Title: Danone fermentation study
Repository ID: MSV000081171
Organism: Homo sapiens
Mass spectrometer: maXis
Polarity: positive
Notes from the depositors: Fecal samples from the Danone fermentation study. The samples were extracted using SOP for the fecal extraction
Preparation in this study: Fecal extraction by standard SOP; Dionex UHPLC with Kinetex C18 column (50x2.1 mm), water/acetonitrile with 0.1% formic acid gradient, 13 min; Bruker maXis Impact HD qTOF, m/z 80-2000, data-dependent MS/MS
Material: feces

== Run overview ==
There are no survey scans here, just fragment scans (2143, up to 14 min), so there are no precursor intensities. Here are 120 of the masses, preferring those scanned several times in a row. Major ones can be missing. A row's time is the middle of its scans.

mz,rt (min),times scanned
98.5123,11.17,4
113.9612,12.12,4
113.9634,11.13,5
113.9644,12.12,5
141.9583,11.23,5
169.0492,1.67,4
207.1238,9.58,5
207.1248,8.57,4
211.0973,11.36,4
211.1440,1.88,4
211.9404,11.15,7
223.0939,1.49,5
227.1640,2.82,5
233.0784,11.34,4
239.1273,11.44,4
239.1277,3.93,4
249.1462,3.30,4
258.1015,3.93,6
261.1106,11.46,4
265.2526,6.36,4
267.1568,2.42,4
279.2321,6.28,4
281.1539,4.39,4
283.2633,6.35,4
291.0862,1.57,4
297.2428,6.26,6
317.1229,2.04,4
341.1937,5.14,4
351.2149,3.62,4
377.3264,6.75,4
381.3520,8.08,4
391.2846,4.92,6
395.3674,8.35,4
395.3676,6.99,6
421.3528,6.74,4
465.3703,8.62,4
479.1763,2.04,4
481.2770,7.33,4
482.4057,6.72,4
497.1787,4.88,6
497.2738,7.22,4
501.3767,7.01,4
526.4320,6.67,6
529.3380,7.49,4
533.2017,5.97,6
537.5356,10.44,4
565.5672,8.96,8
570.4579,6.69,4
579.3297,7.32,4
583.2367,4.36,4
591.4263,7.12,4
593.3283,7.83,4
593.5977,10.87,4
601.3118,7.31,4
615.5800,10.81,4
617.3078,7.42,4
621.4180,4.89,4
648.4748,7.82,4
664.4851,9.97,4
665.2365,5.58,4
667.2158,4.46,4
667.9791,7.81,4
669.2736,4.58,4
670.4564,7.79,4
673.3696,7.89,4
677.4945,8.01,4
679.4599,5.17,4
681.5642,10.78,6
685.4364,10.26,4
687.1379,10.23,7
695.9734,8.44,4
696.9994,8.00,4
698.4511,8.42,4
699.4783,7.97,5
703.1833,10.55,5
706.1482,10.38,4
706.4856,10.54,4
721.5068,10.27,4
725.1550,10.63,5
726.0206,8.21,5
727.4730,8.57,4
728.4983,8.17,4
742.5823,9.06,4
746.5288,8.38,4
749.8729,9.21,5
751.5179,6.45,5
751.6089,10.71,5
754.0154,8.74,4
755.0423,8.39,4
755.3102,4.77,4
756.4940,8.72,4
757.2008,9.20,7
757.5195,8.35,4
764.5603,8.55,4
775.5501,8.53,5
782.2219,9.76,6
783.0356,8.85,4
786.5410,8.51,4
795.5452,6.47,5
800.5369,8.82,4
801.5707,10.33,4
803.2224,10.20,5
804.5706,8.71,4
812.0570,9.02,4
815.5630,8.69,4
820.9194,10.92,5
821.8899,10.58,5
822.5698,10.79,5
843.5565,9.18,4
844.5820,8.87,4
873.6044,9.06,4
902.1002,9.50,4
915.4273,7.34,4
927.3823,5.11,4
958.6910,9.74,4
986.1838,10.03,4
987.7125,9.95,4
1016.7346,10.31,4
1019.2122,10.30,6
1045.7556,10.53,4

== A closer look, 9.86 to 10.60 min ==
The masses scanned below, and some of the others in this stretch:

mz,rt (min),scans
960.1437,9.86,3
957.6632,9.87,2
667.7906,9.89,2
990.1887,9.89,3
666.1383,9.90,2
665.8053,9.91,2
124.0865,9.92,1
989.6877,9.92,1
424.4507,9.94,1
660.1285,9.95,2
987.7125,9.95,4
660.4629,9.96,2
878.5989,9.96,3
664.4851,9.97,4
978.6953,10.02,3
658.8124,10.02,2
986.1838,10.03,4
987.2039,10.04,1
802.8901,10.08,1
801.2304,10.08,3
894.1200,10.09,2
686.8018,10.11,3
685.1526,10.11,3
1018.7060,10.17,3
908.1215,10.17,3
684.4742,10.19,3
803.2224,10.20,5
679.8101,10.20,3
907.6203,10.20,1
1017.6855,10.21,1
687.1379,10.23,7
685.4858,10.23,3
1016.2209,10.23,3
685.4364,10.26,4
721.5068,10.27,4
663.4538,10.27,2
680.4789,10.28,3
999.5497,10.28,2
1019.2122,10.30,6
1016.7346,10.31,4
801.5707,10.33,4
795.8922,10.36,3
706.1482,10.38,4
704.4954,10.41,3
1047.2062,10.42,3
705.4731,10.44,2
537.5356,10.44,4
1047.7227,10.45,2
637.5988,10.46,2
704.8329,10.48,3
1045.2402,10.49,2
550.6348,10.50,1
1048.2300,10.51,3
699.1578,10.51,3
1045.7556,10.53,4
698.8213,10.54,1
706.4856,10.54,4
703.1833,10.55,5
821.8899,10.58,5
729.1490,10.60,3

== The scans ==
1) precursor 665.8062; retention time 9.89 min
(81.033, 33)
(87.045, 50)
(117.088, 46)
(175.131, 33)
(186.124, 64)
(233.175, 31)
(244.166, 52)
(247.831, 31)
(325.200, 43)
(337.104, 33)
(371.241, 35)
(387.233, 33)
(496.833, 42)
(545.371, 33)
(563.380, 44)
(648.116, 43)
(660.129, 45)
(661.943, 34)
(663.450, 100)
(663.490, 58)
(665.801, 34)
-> Likely inorganic or metal-containing ion. This scan alone may not settle the call.

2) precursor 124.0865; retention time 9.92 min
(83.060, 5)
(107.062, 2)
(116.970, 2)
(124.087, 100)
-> Composition C6H10N3+; not identified further. Class: Diazines. This scan alone may not settle the call.

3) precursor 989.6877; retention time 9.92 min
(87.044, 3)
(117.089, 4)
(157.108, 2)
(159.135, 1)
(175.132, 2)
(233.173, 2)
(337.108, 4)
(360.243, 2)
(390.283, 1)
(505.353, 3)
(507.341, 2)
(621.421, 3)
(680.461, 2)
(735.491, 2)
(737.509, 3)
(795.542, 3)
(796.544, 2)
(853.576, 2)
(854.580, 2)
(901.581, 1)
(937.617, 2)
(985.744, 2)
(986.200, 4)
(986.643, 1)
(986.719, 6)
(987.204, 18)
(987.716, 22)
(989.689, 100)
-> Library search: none. No confident formula. Low-mass fragments fit 157.108 C6H13N4O+, 87.044 C4H7O2+.

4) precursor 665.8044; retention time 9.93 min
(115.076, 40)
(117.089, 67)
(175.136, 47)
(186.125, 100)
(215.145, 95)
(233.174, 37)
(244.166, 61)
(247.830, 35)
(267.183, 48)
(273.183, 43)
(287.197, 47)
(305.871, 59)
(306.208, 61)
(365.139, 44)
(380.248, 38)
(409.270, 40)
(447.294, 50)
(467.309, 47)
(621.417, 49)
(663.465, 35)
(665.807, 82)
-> Likely inorganic or metal-containing ion. This scan alone may not settle the call.

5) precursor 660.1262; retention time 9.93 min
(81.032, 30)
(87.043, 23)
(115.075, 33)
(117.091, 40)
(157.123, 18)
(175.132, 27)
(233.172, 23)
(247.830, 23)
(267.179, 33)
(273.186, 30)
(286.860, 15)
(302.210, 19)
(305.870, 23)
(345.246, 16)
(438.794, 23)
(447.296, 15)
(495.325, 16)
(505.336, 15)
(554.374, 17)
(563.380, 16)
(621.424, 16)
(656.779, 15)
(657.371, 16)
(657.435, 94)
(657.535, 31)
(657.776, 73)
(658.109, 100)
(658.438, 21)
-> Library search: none. No confident formula. Low-mass fragments fit 157.123 C9H17O2+, 87.043 C4H7O2+.

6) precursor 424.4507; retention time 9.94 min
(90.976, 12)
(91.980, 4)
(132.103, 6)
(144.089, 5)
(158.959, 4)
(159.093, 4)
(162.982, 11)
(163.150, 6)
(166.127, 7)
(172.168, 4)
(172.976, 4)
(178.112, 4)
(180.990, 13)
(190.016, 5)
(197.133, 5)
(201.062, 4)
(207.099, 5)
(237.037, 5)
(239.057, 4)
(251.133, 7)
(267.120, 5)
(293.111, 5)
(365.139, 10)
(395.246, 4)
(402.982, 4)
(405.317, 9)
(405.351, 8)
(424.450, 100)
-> Best ion formula, uncertain: C28H58NO+. This scan alone may not settle the call.

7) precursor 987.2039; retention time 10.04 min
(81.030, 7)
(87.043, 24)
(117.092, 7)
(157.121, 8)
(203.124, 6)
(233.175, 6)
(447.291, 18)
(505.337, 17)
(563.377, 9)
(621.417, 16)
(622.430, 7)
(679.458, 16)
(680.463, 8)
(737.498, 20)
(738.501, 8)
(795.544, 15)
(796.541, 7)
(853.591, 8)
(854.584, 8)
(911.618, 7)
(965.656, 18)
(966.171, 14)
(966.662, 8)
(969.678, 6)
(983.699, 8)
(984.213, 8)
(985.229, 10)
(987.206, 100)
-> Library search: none. No confident formula. Low-mass fragments fit 117.092 C6H13O2+, 87.043 C4H7O2+.

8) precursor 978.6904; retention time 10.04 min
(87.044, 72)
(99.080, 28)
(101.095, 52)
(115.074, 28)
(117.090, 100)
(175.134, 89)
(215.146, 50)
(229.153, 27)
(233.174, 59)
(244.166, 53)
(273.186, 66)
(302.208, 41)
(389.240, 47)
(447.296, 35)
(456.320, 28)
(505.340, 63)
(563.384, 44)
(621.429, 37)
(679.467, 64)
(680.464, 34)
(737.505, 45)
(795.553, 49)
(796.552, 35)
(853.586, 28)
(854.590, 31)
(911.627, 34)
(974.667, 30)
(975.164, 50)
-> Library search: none. No confident formula. Low-mass fragments fit 87.044 C4H7O2+.

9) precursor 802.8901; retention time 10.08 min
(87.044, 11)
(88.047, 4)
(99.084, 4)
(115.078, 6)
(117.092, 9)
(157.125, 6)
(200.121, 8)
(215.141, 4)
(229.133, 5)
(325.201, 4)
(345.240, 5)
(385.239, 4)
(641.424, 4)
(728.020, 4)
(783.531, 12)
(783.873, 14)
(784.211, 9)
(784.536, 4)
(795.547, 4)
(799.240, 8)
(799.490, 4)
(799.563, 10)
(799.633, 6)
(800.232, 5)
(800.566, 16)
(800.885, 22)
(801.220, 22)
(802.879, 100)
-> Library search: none. No confident formula. Low-mass fragments fit 117.092 C6H13O2+, 87.044 C4H7O2+.

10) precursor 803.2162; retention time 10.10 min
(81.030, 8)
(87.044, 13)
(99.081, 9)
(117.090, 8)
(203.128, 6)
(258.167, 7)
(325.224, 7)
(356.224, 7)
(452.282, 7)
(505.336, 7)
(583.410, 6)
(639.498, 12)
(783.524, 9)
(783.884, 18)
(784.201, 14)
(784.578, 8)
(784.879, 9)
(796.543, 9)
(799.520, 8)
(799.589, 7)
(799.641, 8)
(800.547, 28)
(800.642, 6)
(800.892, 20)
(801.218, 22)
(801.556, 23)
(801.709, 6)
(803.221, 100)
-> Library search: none. No confident formula. Low-mass fragments fit 99.081 C6H11O+, 87.044 C4H7O2+.

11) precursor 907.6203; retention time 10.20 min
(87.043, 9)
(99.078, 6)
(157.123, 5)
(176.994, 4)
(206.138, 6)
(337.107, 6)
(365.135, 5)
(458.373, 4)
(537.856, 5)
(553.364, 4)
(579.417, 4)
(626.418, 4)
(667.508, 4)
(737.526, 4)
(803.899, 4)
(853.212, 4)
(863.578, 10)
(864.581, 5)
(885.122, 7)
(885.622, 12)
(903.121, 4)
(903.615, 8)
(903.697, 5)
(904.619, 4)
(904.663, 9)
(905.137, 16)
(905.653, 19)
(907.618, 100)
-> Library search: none. No confident formula. Low-mass fragments fit 157.123 C9H17O2+, 87.043 C4H7O2+.

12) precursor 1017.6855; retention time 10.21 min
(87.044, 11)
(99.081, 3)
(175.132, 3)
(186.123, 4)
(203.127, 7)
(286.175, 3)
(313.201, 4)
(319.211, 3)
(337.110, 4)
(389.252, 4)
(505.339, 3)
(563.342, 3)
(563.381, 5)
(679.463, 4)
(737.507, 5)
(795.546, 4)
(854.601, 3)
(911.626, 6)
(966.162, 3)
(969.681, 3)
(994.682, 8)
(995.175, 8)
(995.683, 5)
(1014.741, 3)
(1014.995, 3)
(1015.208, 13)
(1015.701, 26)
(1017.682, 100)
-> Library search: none. No confident formula. Neutral losses: CH4S to 969.681. Low-mass fragments fit 99.081 C6H11O+, 87.044 C4H7O2+.

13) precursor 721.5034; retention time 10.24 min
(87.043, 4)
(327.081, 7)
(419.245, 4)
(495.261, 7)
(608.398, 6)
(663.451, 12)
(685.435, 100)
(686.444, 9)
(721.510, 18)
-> Best ion formula, uncertain: C44H70N2O4P+. This ion alone may not settle the call. Much of the strong signal is not assigned to this ion.

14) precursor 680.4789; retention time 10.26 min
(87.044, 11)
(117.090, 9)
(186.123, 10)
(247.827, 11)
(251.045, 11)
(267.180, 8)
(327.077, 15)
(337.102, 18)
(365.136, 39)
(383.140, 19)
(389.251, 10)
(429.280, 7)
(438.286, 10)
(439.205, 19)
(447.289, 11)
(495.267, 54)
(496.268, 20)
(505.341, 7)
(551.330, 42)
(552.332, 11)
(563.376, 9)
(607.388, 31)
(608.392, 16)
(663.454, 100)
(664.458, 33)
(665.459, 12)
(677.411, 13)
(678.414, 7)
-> Fragment formulas: 663.454 C42H64O4P+, 551.330 C34H48O4P+, 495.267 C30H40O4P+. Likely Tris(2,4-di-tert-butylphenyl)phosphate, CC(C)(C)c1ccc(OP(=O)(Oc2ccc(C(C)(C)C)cc2C(C)(C)C)Oc2ccc(C(C)(C)C)cc2C(C)(C)C)c(C(C)(C)C)c1 (C42H63O4P, [M+NH4]+). Class: Organic phosphoric acids and derivatives.
Chance of each structure for C42H63O4P [M+NH4]+: Tris(2,4-di-tert-butylphenyl)phosphate, CC(C)(C)c1ccc(OP(=O)(Oc2ccc(C(C)(C)C)cc2C(C)(C)C)Oc2ccc(C(C)(C)C)cc2C(C)(C)C)c(C(C)(C)C)c1, p=0.77; something else, p=0.23

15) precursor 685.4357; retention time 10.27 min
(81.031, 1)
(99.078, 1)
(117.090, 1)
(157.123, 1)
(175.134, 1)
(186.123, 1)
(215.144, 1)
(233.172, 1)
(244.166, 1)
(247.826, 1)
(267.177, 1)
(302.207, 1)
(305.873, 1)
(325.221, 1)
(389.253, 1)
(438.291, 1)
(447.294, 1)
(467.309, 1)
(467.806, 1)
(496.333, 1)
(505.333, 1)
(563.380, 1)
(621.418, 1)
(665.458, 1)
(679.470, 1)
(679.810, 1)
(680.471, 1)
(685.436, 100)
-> Elutes with scan 14, and together they fit one molecule, C42H63O4P, as [M+NH4]+ there and [M+Na]+ here. The ion is then C42H63NaO4P+.

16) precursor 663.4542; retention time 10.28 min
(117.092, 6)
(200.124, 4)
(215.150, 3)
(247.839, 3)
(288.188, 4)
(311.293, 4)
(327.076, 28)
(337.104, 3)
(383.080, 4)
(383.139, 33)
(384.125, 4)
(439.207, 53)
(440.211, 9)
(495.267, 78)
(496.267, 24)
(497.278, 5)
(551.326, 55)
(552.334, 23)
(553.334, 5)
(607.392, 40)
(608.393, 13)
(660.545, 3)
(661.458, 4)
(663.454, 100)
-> Elutes with scan 14, and the two masses fit one molecule, C42H63O4P, as [M+NH4]+ there and [M+H]+ here. The precursor loses C4H8 (butene) to 607.392. [M+H]+ of Tris(2,4-di-tert-butylphenyl)phosphate (C42H63O4P); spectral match. CC(C)(C)c1ccc(OP(=O)(Oc2ccc(C(C)(C)C)cc2C(C)(C)C)Oc2ccc(C(C)(C)C)cc2C(C)(C)C)c(C(C)(C)C)c1. (Organic acids and derivatives > Organic phosphoric acids and derivatives)

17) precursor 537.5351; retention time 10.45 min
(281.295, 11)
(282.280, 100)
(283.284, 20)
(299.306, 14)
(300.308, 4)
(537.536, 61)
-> [M+H]+ of C34H68N2O2; a weak lead is N-[2-(hexadecanoylamino)ethyl]hexadecanamide, CCCCCCCCCCCCCCCC(=O)NCCNC(=O)CCCCCCCCCCCCCCC or something close to it. Class: Fatty Acyls.

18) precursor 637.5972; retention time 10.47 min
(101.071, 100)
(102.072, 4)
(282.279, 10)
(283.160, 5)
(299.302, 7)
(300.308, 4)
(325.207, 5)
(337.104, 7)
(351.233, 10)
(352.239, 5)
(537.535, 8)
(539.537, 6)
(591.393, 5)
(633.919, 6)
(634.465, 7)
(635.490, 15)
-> Likely inorganic or metal-containing ion. This scan alone may not settle the call.

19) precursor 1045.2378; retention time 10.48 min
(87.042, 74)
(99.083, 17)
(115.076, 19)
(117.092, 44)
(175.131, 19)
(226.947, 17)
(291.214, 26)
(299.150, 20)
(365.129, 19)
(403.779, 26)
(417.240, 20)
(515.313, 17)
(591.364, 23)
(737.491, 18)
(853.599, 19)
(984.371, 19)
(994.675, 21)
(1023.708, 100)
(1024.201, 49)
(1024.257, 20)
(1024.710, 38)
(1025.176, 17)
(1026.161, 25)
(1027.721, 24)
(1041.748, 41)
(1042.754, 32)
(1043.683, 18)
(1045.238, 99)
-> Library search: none. No confident formula. Low-mass fragments fit 117.092 C6H13O2+, 115.076 C6H11O2+.

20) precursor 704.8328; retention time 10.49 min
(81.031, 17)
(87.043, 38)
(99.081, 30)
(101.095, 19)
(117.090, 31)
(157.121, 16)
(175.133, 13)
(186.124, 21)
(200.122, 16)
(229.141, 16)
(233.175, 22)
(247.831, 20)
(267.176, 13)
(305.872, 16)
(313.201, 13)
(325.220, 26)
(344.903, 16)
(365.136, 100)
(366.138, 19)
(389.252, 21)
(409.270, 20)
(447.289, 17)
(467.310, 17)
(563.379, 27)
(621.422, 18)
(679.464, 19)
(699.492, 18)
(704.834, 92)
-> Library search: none. No confident formula. Low-mass fragments fit 99.081 C6H11O+, 87.043 C4H7O2+.

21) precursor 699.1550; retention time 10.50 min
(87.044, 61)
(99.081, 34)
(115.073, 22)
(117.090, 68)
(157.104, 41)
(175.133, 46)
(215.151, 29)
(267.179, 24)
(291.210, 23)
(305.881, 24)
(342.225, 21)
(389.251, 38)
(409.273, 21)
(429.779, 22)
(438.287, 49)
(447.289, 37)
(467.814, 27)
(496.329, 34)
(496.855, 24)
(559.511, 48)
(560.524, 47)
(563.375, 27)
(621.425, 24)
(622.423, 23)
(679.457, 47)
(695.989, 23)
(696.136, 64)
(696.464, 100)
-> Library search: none. No confident formula. Low-mass fragments fit 99.081 C6H11O+, 87.044 C4H7O2+.

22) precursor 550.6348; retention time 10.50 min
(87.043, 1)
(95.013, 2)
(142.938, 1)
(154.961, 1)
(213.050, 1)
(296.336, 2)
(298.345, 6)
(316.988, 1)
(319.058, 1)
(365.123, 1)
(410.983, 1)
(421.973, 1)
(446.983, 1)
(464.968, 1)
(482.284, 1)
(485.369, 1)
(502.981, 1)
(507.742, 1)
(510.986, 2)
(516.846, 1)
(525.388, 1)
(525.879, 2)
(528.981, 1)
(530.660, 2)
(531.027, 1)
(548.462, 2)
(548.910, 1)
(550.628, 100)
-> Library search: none. No confident formula. Low-mass fragments fit 95.013 C5H3O2+, 87.043 C4H7O2+.

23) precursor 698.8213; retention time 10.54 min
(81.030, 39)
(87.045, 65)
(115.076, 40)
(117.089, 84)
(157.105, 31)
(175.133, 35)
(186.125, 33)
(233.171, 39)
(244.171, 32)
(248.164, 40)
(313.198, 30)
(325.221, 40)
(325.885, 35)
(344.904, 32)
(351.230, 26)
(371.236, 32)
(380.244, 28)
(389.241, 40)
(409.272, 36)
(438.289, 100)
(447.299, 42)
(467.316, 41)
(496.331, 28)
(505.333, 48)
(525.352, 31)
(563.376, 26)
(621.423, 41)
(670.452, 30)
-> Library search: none. No confident formula. Low-mass fragments fit 115.076 C6H11O2+, 87.045 C4H7O2+.

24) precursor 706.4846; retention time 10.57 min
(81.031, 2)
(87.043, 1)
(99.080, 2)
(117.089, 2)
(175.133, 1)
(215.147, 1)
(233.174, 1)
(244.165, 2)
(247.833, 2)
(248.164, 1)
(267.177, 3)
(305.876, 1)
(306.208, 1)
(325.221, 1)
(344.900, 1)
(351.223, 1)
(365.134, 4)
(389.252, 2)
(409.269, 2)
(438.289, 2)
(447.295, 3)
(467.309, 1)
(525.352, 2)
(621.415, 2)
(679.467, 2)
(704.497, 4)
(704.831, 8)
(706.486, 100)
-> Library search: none. No confident formula. Low-mass fragments fit 87.043 C4H7O2+.

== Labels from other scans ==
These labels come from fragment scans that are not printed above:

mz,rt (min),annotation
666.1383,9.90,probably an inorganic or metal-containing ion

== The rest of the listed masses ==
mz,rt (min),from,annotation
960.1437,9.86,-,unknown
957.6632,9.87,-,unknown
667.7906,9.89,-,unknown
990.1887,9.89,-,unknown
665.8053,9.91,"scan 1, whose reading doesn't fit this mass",unknown
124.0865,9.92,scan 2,probably C6H10N3+
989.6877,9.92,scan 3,unknown
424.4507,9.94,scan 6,tentatively C28H58NO+
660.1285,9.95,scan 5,unknown
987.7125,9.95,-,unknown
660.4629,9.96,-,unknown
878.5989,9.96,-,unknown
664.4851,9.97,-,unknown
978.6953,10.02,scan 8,unknown
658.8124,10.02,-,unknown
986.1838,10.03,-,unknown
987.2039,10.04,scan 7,unknown
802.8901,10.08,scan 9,unknown
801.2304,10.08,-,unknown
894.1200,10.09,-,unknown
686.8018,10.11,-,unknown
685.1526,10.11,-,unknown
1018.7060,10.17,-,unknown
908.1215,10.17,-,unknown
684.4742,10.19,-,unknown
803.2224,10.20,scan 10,unknown
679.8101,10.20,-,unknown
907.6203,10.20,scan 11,unknown
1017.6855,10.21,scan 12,unknown
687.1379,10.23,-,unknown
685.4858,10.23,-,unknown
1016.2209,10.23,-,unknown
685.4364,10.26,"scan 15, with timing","probably [M+Na]+ of the molecule that gives 663.4538 (putatively Tris(2,4-di-tert-butylphenyl)phosphate), usually a lab contaminant"
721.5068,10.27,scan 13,tentatively C44H70N2O4P+ (the spectrum may be mixed)
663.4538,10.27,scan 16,"putatively Tris(2,4-di-tert-butylphenyl)phosphate, C42H63O4P [M+H]+, usually a lab contaminant"
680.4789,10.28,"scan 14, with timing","probably [M+NH4]+ of the molecule that gives 663.4538 (putatively Tris(2,4-di-tert-butylphenyl)phosphate), usually a lab contaminant"
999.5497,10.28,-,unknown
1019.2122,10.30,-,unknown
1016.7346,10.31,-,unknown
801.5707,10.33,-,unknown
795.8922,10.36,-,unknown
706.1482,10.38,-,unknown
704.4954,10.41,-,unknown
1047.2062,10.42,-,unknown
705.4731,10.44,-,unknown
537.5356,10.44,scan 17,"tentatively N-[2-(hexadecanoylamino)ethyl]hexadecanamide or an isomer, C34H68N2O2 [M+H]+, usually a lab contaminant"
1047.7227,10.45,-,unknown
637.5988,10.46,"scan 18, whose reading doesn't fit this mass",unknown
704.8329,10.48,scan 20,unknown
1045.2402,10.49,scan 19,unknown
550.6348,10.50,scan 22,unknown
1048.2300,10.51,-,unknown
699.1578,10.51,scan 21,unknown
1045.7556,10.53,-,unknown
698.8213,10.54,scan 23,unknown
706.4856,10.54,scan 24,unknown
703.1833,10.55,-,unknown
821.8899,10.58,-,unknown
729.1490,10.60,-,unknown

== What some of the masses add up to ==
- At 10.27 min, 3 masses probably come from one molecule, putatively Tris(2,4-di-tert-butylphenyl)phosphate (C42H63O4P), usually a lab contaminant: 663.4538 [M+H]+, 685.4364 [M+Na]+ and 680.4789 [M+NH4]+.